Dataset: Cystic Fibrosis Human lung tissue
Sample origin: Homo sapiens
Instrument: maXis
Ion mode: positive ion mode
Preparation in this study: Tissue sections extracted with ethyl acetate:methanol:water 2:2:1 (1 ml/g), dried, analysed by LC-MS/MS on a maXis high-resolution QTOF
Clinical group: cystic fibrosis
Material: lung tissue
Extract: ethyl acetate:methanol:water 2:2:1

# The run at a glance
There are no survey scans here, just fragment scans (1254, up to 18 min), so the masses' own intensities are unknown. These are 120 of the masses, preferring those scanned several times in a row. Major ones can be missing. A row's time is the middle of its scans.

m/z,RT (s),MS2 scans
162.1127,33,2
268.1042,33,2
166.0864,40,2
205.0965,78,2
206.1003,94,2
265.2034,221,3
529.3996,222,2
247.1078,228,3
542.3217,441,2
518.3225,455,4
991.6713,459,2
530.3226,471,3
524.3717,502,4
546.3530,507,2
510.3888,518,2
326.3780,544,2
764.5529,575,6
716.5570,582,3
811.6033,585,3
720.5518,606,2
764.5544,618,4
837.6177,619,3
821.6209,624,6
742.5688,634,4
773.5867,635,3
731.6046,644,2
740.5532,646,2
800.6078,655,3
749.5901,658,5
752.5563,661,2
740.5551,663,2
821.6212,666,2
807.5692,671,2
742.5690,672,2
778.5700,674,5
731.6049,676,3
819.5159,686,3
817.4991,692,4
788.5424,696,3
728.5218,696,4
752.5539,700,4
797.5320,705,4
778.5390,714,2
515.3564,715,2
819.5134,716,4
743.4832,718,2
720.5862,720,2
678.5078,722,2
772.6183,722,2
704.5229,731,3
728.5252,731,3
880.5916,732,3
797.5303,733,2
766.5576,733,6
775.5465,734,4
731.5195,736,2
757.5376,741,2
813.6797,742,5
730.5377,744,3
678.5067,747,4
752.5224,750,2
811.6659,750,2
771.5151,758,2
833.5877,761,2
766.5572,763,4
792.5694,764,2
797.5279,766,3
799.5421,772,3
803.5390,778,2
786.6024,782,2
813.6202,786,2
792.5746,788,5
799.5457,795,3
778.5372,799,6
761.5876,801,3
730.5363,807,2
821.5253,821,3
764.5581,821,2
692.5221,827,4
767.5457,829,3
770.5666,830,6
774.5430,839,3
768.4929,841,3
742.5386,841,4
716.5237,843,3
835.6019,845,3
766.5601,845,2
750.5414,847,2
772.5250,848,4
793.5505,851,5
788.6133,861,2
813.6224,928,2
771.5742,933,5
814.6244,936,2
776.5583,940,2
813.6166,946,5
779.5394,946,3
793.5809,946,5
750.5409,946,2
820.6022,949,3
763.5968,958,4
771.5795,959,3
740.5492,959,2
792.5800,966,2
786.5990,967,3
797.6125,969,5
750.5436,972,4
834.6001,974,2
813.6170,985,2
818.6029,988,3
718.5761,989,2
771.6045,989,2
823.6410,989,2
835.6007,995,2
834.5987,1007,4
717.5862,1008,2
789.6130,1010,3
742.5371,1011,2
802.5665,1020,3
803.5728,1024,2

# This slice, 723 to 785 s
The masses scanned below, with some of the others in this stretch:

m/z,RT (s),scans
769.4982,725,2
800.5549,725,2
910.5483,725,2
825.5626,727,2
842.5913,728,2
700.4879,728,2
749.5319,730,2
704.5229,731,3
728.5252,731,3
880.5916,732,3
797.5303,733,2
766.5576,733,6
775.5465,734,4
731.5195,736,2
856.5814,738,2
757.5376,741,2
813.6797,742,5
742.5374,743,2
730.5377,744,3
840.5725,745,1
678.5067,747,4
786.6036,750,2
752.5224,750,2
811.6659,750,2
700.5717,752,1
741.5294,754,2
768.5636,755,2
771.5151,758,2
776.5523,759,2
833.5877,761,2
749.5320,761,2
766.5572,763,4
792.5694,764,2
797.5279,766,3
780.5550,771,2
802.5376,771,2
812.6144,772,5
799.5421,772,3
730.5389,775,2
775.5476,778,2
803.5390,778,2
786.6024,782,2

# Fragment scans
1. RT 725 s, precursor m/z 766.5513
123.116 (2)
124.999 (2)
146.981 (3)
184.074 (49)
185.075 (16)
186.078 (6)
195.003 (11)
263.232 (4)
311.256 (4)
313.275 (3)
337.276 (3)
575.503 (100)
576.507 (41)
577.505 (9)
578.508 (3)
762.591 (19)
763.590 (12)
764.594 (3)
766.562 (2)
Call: Tentative composition C40H81NO10P+. This scan alone may not settle the call. Estimated probability 0.74.
Assigned peaks: m/z 575.503 C37H67O4+; m/z 766.562 precursor

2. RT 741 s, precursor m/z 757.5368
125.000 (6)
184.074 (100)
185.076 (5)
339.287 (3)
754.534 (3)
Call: Tentatively the lipid SM 39:9;O2 (C44H73N2O6P, [M+H]+). Estimated probability 0.60.

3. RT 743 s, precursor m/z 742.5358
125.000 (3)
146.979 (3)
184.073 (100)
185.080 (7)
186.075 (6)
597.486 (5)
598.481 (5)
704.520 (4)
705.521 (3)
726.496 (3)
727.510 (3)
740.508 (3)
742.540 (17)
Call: Ion C41H77NO8P+, likely [M+H]+ of C41H76NO8P; structure open. Estimated probability 0.78. Class: Glycerophospholipids.

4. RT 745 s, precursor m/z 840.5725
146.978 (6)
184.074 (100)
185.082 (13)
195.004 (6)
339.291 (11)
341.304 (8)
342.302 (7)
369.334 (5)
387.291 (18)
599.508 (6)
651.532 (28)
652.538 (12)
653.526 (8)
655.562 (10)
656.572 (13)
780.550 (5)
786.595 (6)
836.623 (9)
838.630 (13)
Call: Probably PS 40:4, C46H82NO10P, as [M+H]+. Estimated probability 0.79.
Assigned peaks: m/z 195.004 C5H8O6P+; m/z 339.291 C21H39O3+; m/z 341.304 C21H41O3+; m/z 342.302 C20H40NO3+; m/z 369.334 C23H45O3+; m/z 387.291 C25H39O3+; m/z 599.508 C39H67O4+; m/z 656.572 C39H79NO4P+; m/z 780.550 C44H79NO8P+

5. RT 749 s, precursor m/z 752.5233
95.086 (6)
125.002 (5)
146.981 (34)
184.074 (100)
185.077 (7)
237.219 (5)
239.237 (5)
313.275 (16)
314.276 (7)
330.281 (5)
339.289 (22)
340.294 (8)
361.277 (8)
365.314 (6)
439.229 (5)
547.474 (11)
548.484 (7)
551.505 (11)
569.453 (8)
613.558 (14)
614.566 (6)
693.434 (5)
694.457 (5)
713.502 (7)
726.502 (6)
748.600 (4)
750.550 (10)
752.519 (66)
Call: Tentative composition C40H76NNaO8P+. Estimated probability 0.73. Class: Glycerophospholipids.
Assigned peaks: m/z 95.086 C7H11+; m/z 239.237 C16H31O+; m/z 313.275 C19H37O3+; m/z 330.281 C22H36NO+; m/z 613.558 C39H74NaO3+; m/z 614.566 C37H76NO5+; m/z 713.502 C38H75NaO8P+; m/z 752.519 precursor

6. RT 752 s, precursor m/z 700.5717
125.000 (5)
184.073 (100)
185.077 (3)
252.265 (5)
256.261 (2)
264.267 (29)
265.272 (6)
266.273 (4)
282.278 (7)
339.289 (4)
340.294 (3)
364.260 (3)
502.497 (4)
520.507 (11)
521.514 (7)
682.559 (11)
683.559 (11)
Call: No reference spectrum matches. Formula: undetermined. Precursor loses H2O to 682.559, C6H12O6 to 520.507.

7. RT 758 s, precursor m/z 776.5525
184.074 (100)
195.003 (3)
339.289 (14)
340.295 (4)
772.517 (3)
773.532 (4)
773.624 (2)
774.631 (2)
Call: Tentative composition C41H79NO10P+. This scan alone may not settle the call. Estimated probability 0.70.
Assigned peaks: m/z 339.289 C21H39O3+

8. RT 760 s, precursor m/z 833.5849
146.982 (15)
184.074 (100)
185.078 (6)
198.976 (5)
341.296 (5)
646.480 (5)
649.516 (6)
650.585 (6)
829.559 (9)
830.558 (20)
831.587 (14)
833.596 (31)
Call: Tentatively the lipid PC 40:7 (C48H82NO8P, [M+H]+). The selected precursor is its M+1 isotope peak. Estimated probability 0.69.

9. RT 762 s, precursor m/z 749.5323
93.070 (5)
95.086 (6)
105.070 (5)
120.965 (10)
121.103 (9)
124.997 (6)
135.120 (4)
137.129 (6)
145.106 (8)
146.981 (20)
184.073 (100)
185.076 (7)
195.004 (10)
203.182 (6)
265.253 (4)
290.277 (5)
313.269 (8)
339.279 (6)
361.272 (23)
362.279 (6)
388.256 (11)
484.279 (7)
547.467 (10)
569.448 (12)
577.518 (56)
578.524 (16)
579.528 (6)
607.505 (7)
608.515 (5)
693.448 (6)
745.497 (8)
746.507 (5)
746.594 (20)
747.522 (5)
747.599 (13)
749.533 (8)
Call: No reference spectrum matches. Formula: undetermined.

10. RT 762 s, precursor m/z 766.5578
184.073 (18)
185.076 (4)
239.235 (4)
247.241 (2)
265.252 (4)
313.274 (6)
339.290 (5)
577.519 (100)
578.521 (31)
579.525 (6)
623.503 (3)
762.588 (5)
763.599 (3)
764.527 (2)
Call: Composition C40H81NO10P+; not identified further. Estimated probability 0.99.
Assigned peaks: m/z 265.252 C18H33O+; m/z 313.274 C19H37O3+; m/z 339.290 C21H39O3+; m/z 577.519 C37H69O4+

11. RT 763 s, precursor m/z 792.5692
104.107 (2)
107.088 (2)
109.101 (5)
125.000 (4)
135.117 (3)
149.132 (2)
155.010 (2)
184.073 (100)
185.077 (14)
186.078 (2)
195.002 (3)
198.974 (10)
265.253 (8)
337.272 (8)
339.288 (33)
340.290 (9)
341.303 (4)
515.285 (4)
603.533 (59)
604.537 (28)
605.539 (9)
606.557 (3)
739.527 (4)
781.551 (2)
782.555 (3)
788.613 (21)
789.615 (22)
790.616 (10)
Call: Probably PC 34:1;O2, C42H82NO10P, as [M+H]+. This scan alone may not settle the call. Estimated probability 0.70.
Assigned peaks: m/z 109.101 C8H13+; m/z 265.253 C18H33O+; m/z 337.272 C21H37O3+; m/z 339.288 C21H39O3+; m/z 341.303 C21H41O3+; m/z 739.527 C42H76O8P+

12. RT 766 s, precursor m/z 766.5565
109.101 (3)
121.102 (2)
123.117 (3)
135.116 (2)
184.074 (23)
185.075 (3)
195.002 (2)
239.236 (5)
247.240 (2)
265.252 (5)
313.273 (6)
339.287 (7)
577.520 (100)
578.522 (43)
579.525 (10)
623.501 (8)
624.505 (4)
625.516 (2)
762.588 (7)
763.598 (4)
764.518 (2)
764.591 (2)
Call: Composition C40H81NO10P+; not identified further. Estimated probability 0.99. Class: Glycerophospholipids.
Assigned peaks: m/z 239.236 C16H31O+; m/z 265.252 C18H33O+; m/z 313.273 C19H37O3+; m/z 339.287 C21H39O3+; m/z 577.520 C37H69O4+; m/z 623.501 C34H72O7P+

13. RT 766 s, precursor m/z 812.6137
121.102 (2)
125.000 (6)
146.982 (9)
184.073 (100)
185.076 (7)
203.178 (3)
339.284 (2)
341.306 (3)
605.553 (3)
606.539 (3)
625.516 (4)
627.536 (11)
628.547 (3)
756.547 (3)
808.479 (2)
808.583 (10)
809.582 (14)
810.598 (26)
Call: Ion C46H87NO8P+, likely [M+H]+ of C46H86NO8P; structure open. Estimated probability 0.95.
Assigned peaks: m/z 625.516 C34H74O7P+; m/z 627.536 C41H71O4+

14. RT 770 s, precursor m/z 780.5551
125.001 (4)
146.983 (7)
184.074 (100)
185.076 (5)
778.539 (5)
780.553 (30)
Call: Ion C44H79NO8P+, likely [M+H]+ of C44H78NO8P; structure open. Estimated probability 0.98.

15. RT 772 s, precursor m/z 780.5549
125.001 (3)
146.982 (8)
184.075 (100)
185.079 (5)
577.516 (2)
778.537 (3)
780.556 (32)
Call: Ion C44H79NO8P+, likely [M+H]+ of C44H78NO8P; structure open. Estimated probability 0.98.

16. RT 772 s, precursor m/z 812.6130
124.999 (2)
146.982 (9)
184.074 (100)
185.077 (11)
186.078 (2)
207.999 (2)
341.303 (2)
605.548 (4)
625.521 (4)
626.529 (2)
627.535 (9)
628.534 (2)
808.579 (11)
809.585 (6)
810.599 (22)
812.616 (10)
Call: Ion C46H87NO8P+, likely [M+H]+ of C46H86NO8P; structure open. Estimated probability 0.96.
Assigned peaks: m/z 627.535 C41H71O4+; m/z 812.616 precursor

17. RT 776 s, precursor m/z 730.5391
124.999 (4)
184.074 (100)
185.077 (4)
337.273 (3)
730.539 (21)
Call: PC 32:2, C40H76NO8P, [M+H]+; phosphatidylcholine by its class-specific fragments. Sum composition; the individual chains are not resolved.

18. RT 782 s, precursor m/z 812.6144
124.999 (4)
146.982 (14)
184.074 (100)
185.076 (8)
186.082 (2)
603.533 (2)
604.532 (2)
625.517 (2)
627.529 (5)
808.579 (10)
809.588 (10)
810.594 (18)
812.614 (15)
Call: Ion C46H87NO8P+, likely [M+H]+ of C46H86NO8P; structure open. Estimated probability 0.97. Class: Glycerophospholipids.
Assigned peaks: m/z 627.529 C41H71O4+; m/z 812.614 precursor

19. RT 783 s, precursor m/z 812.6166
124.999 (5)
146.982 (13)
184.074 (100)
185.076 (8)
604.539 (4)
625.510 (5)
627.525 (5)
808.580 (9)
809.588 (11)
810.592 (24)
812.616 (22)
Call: Ion C46H87NO8P+, likely [M+H]+ of C46H86NO8P; structure open. Estimated probability 0.96.
Assigned peaks: m/z 604.539 C35H75NO4P+; m/z 812.616 precursor

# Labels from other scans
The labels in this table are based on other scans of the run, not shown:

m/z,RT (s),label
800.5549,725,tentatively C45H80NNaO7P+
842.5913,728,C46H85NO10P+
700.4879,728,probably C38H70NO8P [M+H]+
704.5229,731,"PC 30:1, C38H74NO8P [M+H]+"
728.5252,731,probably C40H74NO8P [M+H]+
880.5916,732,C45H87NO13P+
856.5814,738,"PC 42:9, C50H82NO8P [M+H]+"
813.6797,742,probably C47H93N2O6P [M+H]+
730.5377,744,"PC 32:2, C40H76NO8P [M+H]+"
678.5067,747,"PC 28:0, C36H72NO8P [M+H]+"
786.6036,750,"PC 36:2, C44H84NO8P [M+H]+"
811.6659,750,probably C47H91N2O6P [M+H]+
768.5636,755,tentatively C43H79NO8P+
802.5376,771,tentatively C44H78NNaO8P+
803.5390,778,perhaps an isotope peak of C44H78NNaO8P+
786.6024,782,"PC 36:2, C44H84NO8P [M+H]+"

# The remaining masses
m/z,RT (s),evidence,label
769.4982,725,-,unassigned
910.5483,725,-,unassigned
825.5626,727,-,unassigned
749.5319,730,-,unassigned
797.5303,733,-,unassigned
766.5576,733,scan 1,tentatively C40H81NO10P+
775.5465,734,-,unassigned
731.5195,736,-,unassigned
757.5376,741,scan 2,"tentatively SM 39:9;O2, C44H73N2O6P [M+H]+"
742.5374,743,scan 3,probably C41H76NO8P [M+H]+
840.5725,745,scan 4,"likely PS 40:4, C46H82NO10P [M+H]+"
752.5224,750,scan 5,tentatively C40H76NNaO8P+
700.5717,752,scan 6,unassigned
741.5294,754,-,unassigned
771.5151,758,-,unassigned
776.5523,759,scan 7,tentatively C41H79NO10P+
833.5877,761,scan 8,perhaps an isotope peak of C48H83NO8P+
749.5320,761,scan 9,unassigned
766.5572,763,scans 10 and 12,C40H81NO10P+
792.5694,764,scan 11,"likely PC 34:1;O2, C42H82NO10P [M+H]+"
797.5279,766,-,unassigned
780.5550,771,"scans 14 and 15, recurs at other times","probably C44H78NO8P [M+H]+ (perhaps background, or a peak's tail)"
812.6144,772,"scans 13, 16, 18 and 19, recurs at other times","probably C46H86NO8P [M+H]+ (perhaps background, or a peak's tail)"
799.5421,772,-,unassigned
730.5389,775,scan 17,"PC 32:2, C40H76NO8P [M+H]+"
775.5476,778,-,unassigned